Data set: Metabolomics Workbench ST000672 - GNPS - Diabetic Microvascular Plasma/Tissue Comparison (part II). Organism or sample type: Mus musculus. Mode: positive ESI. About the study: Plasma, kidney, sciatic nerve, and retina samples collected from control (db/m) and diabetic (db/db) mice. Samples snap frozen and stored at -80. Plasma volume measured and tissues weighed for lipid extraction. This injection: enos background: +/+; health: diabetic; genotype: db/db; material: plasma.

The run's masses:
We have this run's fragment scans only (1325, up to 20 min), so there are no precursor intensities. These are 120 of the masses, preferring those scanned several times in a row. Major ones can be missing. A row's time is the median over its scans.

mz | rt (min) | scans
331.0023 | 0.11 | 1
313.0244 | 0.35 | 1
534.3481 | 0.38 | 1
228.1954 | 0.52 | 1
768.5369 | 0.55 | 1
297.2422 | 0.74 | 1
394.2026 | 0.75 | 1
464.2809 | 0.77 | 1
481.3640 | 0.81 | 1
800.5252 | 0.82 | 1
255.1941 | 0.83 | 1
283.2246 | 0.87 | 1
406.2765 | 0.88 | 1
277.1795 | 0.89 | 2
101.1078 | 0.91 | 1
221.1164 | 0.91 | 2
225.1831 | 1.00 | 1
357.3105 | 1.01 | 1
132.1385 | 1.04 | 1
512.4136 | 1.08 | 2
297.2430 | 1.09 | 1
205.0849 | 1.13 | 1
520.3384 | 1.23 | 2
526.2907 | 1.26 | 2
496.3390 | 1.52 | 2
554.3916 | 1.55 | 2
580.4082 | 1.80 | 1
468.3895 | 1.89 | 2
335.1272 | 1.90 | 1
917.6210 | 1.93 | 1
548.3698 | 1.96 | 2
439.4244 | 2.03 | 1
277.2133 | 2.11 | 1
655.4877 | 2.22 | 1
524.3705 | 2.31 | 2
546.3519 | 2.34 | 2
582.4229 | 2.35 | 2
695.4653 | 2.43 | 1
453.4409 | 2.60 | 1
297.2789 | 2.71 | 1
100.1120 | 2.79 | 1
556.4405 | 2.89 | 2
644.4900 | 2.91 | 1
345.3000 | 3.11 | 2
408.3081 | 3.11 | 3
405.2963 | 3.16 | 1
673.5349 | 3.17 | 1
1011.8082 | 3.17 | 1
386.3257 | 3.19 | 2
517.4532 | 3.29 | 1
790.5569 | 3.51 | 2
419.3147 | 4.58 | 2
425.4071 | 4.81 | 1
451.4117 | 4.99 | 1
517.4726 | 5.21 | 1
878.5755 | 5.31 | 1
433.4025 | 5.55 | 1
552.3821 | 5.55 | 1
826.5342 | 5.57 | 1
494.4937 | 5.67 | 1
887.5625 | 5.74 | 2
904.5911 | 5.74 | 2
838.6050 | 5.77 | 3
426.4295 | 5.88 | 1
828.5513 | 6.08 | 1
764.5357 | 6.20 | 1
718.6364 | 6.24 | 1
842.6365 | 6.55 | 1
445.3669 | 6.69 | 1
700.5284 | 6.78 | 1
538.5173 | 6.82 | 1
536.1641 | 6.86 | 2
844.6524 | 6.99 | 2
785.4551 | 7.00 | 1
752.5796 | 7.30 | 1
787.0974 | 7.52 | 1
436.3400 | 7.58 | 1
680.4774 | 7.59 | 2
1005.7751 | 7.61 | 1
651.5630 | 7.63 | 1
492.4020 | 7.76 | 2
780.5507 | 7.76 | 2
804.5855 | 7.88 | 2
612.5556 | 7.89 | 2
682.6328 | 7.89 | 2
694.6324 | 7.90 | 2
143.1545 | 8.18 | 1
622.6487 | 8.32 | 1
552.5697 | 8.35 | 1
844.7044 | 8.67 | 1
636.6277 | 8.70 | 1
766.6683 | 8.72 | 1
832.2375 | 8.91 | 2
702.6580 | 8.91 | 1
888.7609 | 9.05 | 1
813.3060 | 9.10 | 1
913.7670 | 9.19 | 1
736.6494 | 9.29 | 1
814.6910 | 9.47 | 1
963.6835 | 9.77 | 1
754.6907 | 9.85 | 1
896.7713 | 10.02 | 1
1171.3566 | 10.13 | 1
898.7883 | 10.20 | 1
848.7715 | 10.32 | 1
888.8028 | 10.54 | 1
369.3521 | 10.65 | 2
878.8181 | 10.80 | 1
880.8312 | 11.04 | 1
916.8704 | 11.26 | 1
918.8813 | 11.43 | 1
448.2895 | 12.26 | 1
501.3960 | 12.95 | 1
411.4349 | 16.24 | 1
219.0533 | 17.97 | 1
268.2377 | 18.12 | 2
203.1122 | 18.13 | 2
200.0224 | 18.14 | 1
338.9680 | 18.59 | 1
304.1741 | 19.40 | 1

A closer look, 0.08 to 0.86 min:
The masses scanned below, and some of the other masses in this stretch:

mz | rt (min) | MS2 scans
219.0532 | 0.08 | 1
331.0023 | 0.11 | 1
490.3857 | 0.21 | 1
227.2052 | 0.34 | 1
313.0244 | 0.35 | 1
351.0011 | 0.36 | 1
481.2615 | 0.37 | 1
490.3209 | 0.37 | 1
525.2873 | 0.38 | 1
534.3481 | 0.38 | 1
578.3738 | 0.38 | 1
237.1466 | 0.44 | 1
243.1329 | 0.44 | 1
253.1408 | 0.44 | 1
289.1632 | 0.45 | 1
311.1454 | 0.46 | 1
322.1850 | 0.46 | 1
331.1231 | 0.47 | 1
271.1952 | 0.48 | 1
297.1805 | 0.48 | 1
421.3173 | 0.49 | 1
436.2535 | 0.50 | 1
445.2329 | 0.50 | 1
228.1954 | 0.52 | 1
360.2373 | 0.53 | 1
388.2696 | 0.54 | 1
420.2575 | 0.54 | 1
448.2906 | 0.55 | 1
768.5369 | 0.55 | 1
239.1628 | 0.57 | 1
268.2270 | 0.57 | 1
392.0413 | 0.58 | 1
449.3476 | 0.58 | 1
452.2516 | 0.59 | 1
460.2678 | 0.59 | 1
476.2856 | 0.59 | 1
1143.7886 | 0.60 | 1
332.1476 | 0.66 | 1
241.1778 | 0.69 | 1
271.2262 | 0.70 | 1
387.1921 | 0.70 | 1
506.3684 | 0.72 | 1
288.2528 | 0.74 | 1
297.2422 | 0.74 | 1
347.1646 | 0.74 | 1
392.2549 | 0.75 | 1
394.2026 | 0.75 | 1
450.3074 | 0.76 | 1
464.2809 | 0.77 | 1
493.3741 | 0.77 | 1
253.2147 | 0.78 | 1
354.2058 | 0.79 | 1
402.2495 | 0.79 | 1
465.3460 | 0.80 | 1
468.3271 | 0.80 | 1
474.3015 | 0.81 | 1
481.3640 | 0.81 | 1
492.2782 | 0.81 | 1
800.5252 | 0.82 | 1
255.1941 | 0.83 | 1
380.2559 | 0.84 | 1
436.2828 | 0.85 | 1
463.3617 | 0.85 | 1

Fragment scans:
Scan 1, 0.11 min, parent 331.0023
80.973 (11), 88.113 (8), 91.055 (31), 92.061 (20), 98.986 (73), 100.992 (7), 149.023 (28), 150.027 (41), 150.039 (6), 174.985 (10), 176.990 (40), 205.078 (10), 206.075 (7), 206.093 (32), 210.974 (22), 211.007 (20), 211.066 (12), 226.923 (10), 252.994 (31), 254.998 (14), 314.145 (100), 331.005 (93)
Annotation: Low-mass fragments fit 91.055 C7H7+, 88.113 C5H14N+. Possible markers: 91.055 (benzyl or tropylium).

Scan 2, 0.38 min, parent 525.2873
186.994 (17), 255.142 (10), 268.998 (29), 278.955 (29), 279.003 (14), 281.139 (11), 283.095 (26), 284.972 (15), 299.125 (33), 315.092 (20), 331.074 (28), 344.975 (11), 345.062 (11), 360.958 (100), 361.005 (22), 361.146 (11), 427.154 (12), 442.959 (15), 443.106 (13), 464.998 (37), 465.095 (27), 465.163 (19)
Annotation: Tentative composition C22H46NaO12+. Another ion of the same compound would help confirm this.

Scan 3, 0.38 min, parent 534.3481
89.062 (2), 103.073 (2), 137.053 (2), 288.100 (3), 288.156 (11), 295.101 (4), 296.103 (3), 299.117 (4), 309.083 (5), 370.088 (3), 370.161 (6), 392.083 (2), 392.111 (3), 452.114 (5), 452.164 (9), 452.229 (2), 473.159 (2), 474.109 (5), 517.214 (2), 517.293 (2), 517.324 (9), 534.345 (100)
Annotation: Losses from the precursor: NH3 to 517.324.

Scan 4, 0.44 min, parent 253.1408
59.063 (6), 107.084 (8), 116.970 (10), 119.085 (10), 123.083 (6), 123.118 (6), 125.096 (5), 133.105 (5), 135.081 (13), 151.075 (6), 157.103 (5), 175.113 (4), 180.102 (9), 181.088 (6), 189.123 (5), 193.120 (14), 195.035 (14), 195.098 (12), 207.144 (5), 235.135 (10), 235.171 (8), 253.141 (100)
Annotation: Losses from the precursor: C2H4O2 to 193.120, C6H10O4 to 107.084. Low-mass fragments fit 123.118 C9H15+.

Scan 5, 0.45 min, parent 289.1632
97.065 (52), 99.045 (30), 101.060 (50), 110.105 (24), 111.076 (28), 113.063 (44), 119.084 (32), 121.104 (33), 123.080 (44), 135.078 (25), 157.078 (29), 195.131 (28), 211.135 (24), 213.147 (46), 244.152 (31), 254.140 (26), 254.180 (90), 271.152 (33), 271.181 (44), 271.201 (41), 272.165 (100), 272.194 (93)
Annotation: Losses from the precursor: H2O to 271.152.

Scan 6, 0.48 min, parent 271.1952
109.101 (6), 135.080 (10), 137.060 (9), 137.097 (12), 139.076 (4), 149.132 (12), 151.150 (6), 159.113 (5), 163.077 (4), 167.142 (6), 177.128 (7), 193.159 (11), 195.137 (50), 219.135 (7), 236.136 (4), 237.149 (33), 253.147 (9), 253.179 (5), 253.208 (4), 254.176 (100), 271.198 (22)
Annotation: Low-mass fragments fit 151.150 C11H19+, 109.101 C8H13+.

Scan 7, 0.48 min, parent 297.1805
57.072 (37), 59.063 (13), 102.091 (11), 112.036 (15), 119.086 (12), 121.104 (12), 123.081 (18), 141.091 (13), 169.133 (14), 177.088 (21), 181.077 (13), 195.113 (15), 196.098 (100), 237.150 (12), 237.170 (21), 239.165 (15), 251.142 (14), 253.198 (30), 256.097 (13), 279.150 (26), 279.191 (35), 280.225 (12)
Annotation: Low-mass fragments fit 119.086 C9H11+.

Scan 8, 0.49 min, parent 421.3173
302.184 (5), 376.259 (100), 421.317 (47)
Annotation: Losses from the precursor: C2H7N to 376.259. Tentative formulas, best first: C23H41N4O3+ 0.25.

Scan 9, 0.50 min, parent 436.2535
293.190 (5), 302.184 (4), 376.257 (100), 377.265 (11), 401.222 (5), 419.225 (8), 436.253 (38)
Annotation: Tentative composition C20H38NO9+. Another ion of the same compound would help confirm this.

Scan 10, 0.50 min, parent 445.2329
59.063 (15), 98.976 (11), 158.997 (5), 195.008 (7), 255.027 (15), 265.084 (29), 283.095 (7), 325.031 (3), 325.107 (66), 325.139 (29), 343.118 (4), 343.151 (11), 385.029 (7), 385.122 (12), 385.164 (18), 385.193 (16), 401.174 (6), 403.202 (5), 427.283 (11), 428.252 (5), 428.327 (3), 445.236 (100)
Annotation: Tentative composition C24H33N2O6+. Another ion of the same compound would help confirm this.

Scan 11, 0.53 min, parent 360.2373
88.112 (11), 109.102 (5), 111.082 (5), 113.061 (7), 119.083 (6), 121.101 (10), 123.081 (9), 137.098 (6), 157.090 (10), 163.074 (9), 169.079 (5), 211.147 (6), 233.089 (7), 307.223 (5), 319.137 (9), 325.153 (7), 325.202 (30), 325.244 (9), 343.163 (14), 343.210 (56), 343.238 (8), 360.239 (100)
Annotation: Tentative composition C18H34NO6+. This spectrum alone may not be enough to confirm it. (p = 0.56).
Annotated peaks: 109.102 C8H13+; 111.082 C7H11O+; 113.061 C6H9O2+; 121.101 C9H13+; 123.081 C8H11O+; 137.098 C9H13O+; 163.074 C10H11O2+; 325.202 C18H29O5+ (H2O + NH3 lost); 343.210 C18H31O6+ (NH3 lost); 360.239 precursor

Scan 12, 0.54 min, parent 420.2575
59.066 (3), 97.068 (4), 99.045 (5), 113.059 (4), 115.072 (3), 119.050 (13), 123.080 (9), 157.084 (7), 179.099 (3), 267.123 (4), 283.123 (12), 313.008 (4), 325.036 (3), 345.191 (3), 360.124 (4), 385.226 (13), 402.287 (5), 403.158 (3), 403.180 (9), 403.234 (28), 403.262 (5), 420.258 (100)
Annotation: Losses from the precursor: NH3 to 403.234. Tentative formulas, best first: C20H38NO8+ 0.59. Assuming C20H38NO8+: assigned product ions: 403.234 C20H35O8+, 385.226 C20H33O7+, 345.191 C17H29O7+, 123.080 C8H11O+, 119.050 C8H7O+, 113.059 C6H9O2+, 99.045 C5H7O2+.

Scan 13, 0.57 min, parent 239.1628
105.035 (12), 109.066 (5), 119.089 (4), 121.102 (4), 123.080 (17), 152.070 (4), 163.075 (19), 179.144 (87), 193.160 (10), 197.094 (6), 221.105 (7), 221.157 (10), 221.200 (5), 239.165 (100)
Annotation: Ion formula C14H23O3+; adduct and structure open. This scan alone may not settle the call. (p = 0.96).
Annotated peaks: 109.066 C7H9O+; 121.102 C9H13+; 123.080 C8H11O+; 179.144 C12H19O+ (C2H4O2 lost); 193.160 C13H21O+ (CH2O2 lost); 239.165 precursor

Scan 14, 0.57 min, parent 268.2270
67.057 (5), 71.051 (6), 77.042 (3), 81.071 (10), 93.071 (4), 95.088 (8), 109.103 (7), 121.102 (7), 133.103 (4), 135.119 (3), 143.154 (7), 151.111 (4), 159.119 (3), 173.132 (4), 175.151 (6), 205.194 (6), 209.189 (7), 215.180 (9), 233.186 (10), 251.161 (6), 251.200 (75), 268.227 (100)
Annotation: Tentative composition C16H30NO2+. (p = 0.81).
Annotated peaks: 81.071 C6H9+; 93.071 C7H9+; 109.103 C8H13+; 121.102 C9H13+; 151.111 C10H15O+; 173.132 C13H17+; 205.194 C15H25+ (CH5NO2 lost); 209.189 C14H25O+ (C2H5NO lost); 215.180 C16H23+ (2 H2O + NH3 lost); 251.200 C16H27O2+ (NH3 lost); 268.227 precursor

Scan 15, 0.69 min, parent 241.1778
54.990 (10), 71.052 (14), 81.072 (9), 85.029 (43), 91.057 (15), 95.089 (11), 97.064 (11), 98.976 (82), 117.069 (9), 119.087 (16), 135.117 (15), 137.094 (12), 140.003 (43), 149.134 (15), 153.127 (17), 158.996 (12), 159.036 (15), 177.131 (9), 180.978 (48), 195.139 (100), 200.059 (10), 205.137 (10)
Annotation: No annotation.

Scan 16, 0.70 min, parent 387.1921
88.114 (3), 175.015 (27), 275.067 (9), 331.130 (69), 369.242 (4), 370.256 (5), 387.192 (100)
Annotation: Losses from the precursor: C4H8 to 331.130. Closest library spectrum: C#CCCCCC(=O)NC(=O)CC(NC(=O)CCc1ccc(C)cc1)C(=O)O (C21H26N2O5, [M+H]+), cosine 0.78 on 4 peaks; too weak to name it.

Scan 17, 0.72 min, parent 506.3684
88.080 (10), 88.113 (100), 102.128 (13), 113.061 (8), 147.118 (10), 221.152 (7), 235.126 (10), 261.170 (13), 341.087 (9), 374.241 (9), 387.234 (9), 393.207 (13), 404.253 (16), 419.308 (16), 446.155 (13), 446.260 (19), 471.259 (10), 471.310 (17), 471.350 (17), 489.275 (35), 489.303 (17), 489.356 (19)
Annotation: Low-mass fragments fit 147.118 C11H15+, 113.061 C6H9O2+, 102.128 C6H16N+, 88.113 C5H14N+.

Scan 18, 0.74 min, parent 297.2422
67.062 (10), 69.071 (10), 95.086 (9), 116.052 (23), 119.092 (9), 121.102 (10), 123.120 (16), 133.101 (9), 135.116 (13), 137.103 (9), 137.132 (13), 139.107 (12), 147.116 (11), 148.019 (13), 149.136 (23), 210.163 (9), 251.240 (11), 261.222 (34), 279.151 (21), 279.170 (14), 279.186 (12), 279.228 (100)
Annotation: Losses from the precursor: 2 H2O to 261.222. Low-mass fragments fit 121.102 C9H13+, 95.086 C7H11+, 69.071 C5H9+.

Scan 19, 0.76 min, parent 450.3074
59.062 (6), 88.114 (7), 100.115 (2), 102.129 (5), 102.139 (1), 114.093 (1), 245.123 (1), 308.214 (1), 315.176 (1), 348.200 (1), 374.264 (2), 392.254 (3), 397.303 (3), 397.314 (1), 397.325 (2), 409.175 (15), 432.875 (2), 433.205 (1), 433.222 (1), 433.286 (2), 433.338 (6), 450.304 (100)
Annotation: Tentative composition C23H40N5O4+. Another ion of the same compound would help confirm this.

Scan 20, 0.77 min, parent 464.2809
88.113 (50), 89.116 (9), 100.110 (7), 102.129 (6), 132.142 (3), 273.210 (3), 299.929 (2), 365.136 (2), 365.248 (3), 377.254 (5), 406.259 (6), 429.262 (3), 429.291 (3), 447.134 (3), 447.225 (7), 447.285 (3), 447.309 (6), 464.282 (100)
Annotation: Low-mass fragments fit 102.129 C6H16N+, 88.113 C5H14N+.

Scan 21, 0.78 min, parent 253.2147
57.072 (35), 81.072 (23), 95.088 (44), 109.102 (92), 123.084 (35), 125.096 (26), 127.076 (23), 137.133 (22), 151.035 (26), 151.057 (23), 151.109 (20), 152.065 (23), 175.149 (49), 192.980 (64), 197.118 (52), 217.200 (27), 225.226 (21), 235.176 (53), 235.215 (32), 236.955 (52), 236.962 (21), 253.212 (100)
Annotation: Low-mass fragments fit 137.133 C10H17+, 109.102 C8H13+.

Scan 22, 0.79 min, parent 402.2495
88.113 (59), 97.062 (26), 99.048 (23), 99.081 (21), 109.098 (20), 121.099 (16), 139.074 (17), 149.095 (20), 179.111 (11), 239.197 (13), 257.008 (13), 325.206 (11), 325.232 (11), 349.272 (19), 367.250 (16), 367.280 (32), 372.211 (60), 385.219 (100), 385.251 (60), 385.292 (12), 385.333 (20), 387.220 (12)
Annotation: Low-mass fragments fit 88.113 C5H14N+.

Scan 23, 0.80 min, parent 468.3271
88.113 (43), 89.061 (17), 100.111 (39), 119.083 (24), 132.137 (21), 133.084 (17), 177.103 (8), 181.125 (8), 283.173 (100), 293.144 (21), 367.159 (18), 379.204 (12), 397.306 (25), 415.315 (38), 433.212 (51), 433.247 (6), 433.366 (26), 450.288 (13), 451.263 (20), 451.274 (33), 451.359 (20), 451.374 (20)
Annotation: Low-mass fragments fit 132.137 C7H18NO+, 100.111 C6H14N+, 89.061 C4H9O2+, 88.113 C5H14N+. Possible markers: 89.061 (polyethylene glycol unit).

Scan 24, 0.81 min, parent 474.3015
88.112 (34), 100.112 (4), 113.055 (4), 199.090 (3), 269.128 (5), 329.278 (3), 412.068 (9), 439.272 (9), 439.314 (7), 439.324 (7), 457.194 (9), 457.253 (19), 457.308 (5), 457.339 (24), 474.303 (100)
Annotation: Low-mass fragments fit 100.112 C6H14N+, 88.112 C5H14N+.

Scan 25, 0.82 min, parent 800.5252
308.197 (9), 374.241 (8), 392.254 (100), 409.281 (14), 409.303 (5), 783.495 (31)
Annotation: Ion C42H70N7O8+, likely [2M+NH4]+ of C21H33N3O4; structure open. Another ion of the same compound would help confirm this. (p = 0.81).
Annotated peaks: 308.197 C16H26N3O3+; 374.241 C16H32N5O5+; 409.303 C18H41N4O6+

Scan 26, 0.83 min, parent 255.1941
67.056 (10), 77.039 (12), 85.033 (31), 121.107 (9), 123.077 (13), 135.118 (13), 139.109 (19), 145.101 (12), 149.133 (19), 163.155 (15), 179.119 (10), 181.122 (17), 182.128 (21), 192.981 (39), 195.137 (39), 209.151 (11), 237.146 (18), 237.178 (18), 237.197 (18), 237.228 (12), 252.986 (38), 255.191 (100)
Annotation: Low-mass fragments fit 163.155 C6H19N4O+, 149.133 C11H17+, 135.118 C10H15+.

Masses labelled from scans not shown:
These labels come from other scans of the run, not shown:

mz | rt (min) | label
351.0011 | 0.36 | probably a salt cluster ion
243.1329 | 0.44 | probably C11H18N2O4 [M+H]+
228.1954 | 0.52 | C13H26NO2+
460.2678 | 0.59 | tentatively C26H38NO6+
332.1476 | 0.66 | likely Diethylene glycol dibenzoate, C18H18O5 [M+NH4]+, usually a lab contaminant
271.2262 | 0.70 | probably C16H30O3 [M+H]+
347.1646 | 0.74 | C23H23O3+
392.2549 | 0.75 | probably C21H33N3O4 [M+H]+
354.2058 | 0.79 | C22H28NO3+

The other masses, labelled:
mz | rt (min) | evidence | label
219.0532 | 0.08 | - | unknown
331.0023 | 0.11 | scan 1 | unknown
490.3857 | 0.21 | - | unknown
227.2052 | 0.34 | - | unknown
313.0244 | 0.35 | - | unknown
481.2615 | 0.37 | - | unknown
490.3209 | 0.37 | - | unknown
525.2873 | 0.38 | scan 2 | tentatively C22H46NaO12+
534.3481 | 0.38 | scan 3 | unknown
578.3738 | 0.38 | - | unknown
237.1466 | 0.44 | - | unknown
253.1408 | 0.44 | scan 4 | unknown
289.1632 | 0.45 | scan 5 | unknown
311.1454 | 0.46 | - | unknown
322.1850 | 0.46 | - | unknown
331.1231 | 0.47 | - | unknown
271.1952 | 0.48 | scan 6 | unknown
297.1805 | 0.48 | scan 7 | unknown
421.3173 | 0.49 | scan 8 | unknown
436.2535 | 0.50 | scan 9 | tentatively C20H38NO9+
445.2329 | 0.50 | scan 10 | tentatively C24H33N2O6+
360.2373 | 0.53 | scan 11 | tentatively C18H34NO6+
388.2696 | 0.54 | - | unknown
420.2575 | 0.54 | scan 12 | unknown
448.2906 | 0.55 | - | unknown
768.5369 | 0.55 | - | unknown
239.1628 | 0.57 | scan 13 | probably C14H23O3+
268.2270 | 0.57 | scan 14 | tentatively C16H30NO2+
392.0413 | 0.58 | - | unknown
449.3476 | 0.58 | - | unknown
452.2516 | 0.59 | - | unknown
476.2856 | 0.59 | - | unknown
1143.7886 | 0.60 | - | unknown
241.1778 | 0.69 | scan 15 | unknown
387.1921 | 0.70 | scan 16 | unknown
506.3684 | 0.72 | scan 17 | unknown
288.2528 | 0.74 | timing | probably [M+NH4]+ of the molecule that gives 271.2262 (C16H30O3)
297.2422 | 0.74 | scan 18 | unknown
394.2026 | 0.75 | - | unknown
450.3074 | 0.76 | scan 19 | tentatively C23H40N5O4+
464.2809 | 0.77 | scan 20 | unknown
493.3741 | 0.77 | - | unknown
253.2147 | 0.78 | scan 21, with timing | probably [M+H-H2O]+ of the molecule that gives 271.2262 (C16H30O3)
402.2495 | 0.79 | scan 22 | unknown
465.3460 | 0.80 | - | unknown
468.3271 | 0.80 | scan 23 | unknown
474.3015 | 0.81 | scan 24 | unknown
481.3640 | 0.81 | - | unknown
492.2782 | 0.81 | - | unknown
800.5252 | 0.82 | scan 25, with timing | probably [2M+NH4]+ of the molecule that gives 392.2549 (C21H33N3O4)
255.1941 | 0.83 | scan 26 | unknown
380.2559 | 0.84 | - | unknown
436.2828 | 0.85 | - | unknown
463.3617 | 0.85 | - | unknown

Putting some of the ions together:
- At 0.70 min, 3 masses probably come from one molecule, C16H30O3: 271.2262 [M+H]+, 288.2528 [M+NH4]+ and 253.2147 [M+H-H2O]+.
- At 0.75 min, 2 masses probably come from one molecule, C21H33N3O4: 392.2549 [M+H]+ and 800.5252 [2M+NH4]+.